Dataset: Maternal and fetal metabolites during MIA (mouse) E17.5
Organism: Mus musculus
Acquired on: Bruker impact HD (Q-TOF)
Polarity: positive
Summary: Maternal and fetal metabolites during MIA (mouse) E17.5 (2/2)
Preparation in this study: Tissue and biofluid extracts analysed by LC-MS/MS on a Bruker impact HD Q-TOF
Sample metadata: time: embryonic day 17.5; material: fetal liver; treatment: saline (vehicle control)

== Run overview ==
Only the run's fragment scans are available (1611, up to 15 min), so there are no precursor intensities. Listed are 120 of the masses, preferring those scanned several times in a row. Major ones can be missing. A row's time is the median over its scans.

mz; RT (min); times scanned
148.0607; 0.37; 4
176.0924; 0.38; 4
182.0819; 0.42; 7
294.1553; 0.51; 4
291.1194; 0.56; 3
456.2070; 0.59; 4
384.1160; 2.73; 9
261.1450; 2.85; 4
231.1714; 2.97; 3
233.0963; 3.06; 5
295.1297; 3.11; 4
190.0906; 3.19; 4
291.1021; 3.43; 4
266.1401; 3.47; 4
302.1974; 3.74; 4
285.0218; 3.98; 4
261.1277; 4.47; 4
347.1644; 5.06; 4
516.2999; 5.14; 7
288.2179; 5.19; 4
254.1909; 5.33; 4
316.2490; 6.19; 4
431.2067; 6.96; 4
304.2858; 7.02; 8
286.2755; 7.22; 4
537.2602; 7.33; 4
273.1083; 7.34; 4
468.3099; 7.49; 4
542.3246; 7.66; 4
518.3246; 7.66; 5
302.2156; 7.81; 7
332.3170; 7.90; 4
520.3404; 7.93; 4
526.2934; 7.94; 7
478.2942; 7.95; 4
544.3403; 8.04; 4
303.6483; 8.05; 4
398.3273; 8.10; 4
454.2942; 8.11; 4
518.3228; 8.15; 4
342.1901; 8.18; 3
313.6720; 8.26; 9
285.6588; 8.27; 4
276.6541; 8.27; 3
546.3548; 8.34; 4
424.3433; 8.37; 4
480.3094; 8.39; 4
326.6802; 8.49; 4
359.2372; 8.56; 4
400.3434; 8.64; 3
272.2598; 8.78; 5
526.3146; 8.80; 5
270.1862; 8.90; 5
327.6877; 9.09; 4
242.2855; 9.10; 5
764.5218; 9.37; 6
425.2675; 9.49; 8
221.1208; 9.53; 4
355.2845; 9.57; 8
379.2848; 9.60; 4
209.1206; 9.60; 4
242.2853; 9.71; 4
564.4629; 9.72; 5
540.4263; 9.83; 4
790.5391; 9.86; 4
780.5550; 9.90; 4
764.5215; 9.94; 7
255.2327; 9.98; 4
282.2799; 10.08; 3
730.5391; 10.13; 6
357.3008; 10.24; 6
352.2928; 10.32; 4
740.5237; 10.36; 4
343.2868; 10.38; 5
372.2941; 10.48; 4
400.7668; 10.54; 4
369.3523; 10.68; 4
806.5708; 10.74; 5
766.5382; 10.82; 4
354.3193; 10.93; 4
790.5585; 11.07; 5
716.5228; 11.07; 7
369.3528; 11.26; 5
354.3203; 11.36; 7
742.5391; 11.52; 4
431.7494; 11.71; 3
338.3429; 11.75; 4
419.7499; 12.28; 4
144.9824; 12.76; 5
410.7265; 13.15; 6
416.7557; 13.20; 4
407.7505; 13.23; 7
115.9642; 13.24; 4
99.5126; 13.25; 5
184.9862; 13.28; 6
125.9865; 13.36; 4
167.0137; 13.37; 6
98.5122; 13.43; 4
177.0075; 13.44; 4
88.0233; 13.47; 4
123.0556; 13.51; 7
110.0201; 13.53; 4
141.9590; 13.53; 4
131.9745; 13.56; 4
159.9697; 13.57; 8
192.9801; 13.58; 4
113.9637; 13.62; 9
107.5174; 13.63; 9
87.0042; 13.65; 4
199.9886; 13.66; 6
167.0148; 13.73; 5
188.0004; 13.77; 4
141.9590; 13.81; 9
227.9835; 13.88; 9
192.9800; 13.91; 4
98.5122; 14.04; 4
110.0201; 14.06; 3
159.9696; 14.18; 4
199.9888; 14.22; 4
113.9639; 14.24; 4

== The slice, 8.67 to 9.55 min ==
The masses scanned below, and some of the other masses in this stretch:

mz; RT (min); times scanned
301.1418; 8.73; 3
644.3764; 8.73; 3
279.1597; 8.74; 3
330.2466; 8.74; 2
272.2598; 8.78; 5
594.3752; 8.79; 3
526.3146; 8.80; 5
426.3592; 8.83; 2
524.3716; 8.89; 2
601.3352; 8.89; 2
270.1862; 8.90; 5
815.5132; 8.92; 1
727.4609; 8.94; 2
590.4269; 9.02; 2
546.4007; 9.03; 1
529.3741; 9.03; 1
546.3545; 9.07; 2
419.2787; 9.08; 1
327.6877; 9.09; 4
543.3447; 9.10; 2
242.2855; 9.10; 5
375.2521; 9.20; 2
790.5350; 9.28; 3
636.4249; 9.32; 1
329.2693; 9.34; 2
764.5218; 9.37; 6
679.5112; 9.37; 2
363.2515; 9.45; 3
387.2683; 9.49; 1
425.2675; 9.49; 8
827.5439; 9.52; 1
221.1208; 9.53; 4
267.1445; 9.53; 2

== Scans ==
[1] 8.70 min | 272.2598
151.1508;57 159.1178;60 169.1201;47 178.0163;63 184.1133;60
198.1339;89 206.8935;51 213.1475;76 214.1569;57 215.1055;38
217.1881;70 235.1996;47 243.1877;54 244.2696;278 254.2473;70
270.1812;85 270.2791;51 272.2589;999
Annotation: Tentative composition C16H34NO2+. This scan alone may not settle the call.

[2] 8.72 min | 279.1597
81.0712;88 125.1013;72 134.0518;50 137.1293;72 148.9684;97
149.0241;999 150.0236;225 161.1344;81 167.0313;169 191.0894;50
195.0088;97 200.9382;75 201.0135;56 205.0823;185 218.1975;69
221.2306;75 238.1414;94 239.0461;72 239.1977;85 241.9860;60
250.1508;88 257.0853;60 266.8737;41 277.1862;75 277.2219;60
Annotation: C16H23O4+; most likely C16H22O4 as [M+H]+. No structure assigned.
Chance of each structure for C16H22O4 [M+H]+:
Dibutyl phthalate, CCCCOC(=O)c1ccccc1C(=O)OCCCC 0.10
not listed 0.90
Peak assignments:
81.0712 C6H9+
149.0241 C8H5O3+

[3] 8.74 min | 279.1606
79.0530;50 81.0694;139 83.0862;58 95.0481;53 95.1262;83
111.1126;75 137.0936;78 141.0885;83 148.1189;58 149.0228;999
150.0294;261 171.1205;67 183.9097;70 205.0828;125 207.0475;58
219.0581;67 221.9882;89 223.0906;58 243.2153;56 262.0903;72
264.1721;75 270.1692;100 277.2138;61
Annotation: C16H23O4+; most likely C16H22O4 as [M+H]+. No structure assigned.
Chance of each structure for C16H22O4 [M+H]+:
Dibutyl phthalate, CCCCOC(=O)c1ccccc1C(=O)OCCCC 0.26
Butyl isobutyl phthalate, CCCCOC(=O)c1ccccc1C(=O)OCC(C)C 0.06
not listed 0.68
Peak assignments:
79.0530 C6H7+
81.0694 C6H9+
83.0862 C6H11+
95.0481 C6H7O+
149.0228 C8H5O3+

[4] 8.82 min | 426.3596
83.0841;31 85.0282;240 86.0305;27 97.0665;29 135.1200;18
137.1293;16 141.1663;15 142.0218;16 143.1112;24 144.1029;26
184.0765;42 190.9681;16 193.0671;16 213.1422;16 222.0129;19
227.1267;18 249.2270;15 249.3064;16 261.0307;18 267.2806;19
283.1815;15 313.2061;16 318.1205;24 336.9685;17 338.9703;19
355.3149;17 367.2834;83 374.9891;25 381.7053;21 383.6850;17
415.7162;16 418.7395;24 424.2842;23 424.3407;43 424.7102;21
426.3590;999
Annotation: [M+H]+ of CAR 18:1, C25H47NO4 (rule-based lipid annotation).
Peak assignments:
85.0282 C4H5O2+
144.1029 C7H14NO2+
227.1267 C12H19O4+
367.2834 C22H39O4+ (C3H9N lost)
426.3590 precursor

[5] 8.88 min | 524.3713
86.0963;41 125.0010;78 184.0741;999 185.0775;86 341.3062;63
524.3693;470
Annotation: Composition C26H55NO7P+; not identified further. Likely class: Glycerophospholipids.
Peak assignments:
86.0963 C5H12N+
125.0010 C2H6O4P+
184.0741 C5H15NO4P+
341.3062 C21H41O3+
524.3693 precursor

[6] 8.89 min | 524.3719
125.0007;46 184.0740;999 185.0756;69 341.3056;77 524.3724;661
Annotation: Composition C26H55NO7P+; not identified further.
Peak assignments:
125.0007 C2H6O4P+
184.0740 C5H15NO4P+
341.3056 C21H41O3+
524.3724 precursor

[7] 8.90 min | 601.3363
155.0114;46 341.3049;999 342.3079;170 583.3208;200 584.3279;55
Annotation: [M+H]+ of LPI 18:0, C27H53O12P.
Peak assignments:
155.0114 C3H8O5P+
341.3049 C21H41O3+
583.3208 C27H52O11P+ (H2O lost)

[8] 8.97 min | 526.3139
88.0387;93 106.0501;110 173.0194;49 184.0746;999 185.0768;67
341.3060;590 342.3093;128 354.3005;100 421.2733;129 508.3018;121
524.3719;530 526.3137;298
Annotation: [M+H]+ of LPS 18:0, C24H48NO9P.
Peak assignments:
88.0387 C3H6NO2+
106.0501 C3H8NO3+
341.3060 C21H41O3+
354.3005 C21H40NO3+
421.2733 C21H42O6P+
508.3018 C24H47NO8P+ (H2O lost)
526.3137 precursor

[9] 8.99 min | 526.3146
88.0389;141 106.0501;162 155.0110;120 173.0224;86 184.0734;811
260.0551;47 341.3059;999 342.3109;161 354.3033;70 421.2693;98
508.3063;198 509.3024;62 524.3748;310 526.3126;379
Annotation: [M+H]+ of LPS 18:0, C24H48NO9P.
Peak assignments:
88.0389 C3H6NO2+
106.0501 C3H8NO3+
155.0110 C3H8O5P+
184.0734 C5H15NO4P+
341.3059 C21H41O3+
421.2693 C21H42O6P+
508.3063 C24H47NO8P+ (H2O lost)
526.3126 precursor

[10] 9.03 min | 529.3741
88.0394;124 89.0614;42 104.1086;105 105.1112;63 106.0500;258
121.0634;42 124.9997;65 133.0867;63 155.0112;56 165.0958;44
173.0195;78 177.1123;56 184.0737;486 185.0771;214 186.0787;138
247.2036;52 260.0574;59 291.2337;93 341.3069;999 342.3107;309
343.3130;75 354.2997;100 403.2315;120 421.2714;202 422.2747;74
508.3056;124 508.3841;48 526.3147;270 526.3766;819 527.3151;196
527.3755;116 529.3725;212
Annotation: Fragments with one fitting formula: 106.0500 C3H8NO3+, 88.0394 C3H6NO2+. No formula scored well. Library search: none.

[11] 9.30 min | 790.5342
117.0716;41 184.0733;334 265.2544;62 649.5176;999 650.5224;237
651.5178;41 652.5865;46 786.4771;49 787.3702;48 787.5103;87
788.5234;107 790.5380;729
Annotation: Tentative composition C45H77NO8P+.

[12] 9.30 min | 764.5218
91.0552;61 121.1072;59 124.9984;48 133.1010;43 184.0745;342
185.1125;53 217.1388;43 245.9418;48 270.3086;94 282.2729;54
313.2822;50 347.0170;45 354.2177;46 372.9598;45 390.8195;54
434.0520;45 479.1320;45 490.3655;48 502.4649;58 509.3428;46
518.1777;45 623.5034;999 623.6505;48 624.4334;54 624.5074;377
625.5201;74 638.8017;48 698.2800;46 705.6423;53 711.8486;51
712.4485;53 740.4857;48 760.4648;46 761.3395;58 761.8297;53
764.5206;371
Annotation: Composition C43H75NO8P+; not identified further. Likely class: Glycerophospholipids.
Peak assignments:
91.0552 C7H7+
133.1010 C10H13+
354.2177 C19H33NO3P+
490.3655 C26H53NO5P+
502.4649 C33H60NO2+
509.3428 C29H50O5P+
623.5034 C41H67O4+
624.4334 C35H63NO6P+
625.5201 C41H69O4+
764.5206 precursor

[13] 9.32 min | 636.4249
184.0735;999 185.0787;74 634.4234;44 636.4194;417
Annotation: Probably PC 24:1;O, C32H62NO9P, as [M+H]+.
Peak assignments:
184.0735 C5H15NO4P+
636.4194 precursor

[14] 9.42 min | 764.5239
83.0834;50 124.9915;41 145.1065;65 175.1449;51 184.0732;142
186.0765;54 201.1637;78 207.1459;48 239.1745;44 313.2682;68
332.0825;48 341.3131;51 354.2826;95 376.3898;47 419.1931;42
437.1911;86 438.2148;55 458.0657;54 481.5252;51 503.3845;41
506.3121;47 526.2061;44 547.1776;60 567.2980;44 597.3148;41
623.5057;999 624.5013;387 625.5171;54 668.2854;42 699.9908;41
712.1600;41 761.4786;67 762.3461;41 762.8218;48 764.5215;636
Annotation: Composition C43H75NO8P+; not identified further. Likely class: Glycerophospholipids.
Peak assignments:
184.0732 C5H15NO4P+
186.0765 C8H12NO4+
201.1637 C15H21+
503.3845 C28H56O5P+
623.5057 C41H67O4+
625.5171 C41H69O4+
764.5215 precursor

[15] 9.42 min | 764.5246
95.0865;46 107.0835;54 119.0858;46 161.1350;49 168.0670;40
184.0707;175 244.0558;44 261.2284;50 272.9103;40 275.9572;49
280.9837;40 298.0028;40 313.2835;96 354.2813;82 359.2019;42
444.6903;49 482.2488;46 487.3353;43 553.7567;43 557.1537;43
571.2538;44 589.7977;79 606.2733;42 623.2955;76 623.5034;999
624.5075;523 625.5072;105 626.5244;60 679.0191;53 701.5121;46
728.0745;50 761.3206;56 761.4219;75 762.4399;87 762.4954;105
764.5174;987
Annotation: Composition C43H75NO8P+; not identified further.
Peak assignments:
95.0865 C7H11+
119.0858 C9H11+
280.9837 C11H6O7P+
354.2813 C24H36NO+
359.2019 C25H27O2+
623.5034 C41H67O4+
624.5075 C37H71NO4P+
764.5174 precursor

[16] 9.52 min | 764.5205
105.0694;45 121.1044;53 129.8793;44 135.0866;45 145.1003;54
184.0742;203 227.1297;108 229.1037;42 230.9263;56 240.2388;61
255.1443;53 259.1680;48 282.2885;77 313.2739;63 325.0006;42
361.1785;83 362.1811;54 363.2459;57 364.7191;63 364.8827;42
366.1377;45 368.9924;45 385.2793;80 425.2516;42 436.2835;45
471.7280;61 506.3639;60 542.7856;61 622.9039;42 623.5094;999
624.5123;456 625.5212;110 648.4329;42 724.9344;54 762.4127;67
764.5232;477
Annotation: Composition C43H75NO8P+; not identified further.

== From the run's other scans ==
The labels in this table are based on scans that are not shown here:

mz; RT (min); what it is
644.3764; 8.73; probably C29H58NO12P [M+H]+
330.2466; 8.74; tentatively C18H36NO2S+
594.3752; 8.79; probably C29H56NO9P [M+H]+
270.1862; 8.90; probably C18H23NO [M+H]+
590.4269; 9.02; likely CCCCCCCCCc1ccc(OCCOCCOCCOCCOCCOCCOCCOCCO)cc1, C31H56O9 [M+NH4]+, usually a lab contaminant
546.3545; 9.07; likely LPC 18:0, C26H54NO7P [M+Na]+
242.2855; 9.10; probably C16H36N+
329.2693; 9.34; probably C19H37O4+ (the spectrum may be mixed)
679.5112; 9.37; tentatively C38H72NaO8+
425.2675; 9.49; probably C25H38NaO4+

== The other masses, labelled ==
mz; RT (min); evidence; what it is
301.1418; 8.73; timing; probably [M+Na]+ of the molecule that gives 279.1597 (C16H22O4)
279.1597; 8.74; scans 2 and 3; probably C16H22O4 [M+H]+
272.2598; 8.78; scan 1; tentatively C16H34NO2+
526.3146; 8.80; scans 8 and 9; LPS 18:0, C24H48NO9P [M+H]+
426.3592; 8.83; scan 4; CAR 18:1, C25H47NO4 [M+H]+
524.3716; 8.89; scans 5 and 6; C26H55NO7P+
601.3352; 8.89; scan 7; LPI 18:0, C27H53O12P [M+H]+
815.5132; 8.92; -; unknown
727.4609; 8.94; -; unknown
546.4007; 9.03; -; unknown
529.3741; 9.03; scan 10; unknown
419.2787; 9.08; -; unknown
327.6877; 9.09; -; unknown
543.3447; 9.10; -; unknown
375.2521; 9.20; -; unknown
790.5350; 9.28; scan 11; tentatively C45H77NO8P+
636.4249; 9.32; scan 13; likely PC 24:1;O, C32H62NO9P [M+H]+
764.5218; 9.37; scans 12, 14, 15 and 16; C43H75NO8P+
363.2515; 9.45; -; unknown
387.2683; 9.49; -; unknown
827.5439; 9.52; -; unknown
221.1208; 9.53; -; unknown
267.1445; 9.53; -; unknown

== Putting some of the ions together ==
- At 8.74 min, 2 masses probably come from one molecule, C16H22O4: 279.1597 [M+H]+ and 301.1418 [M+Na]+.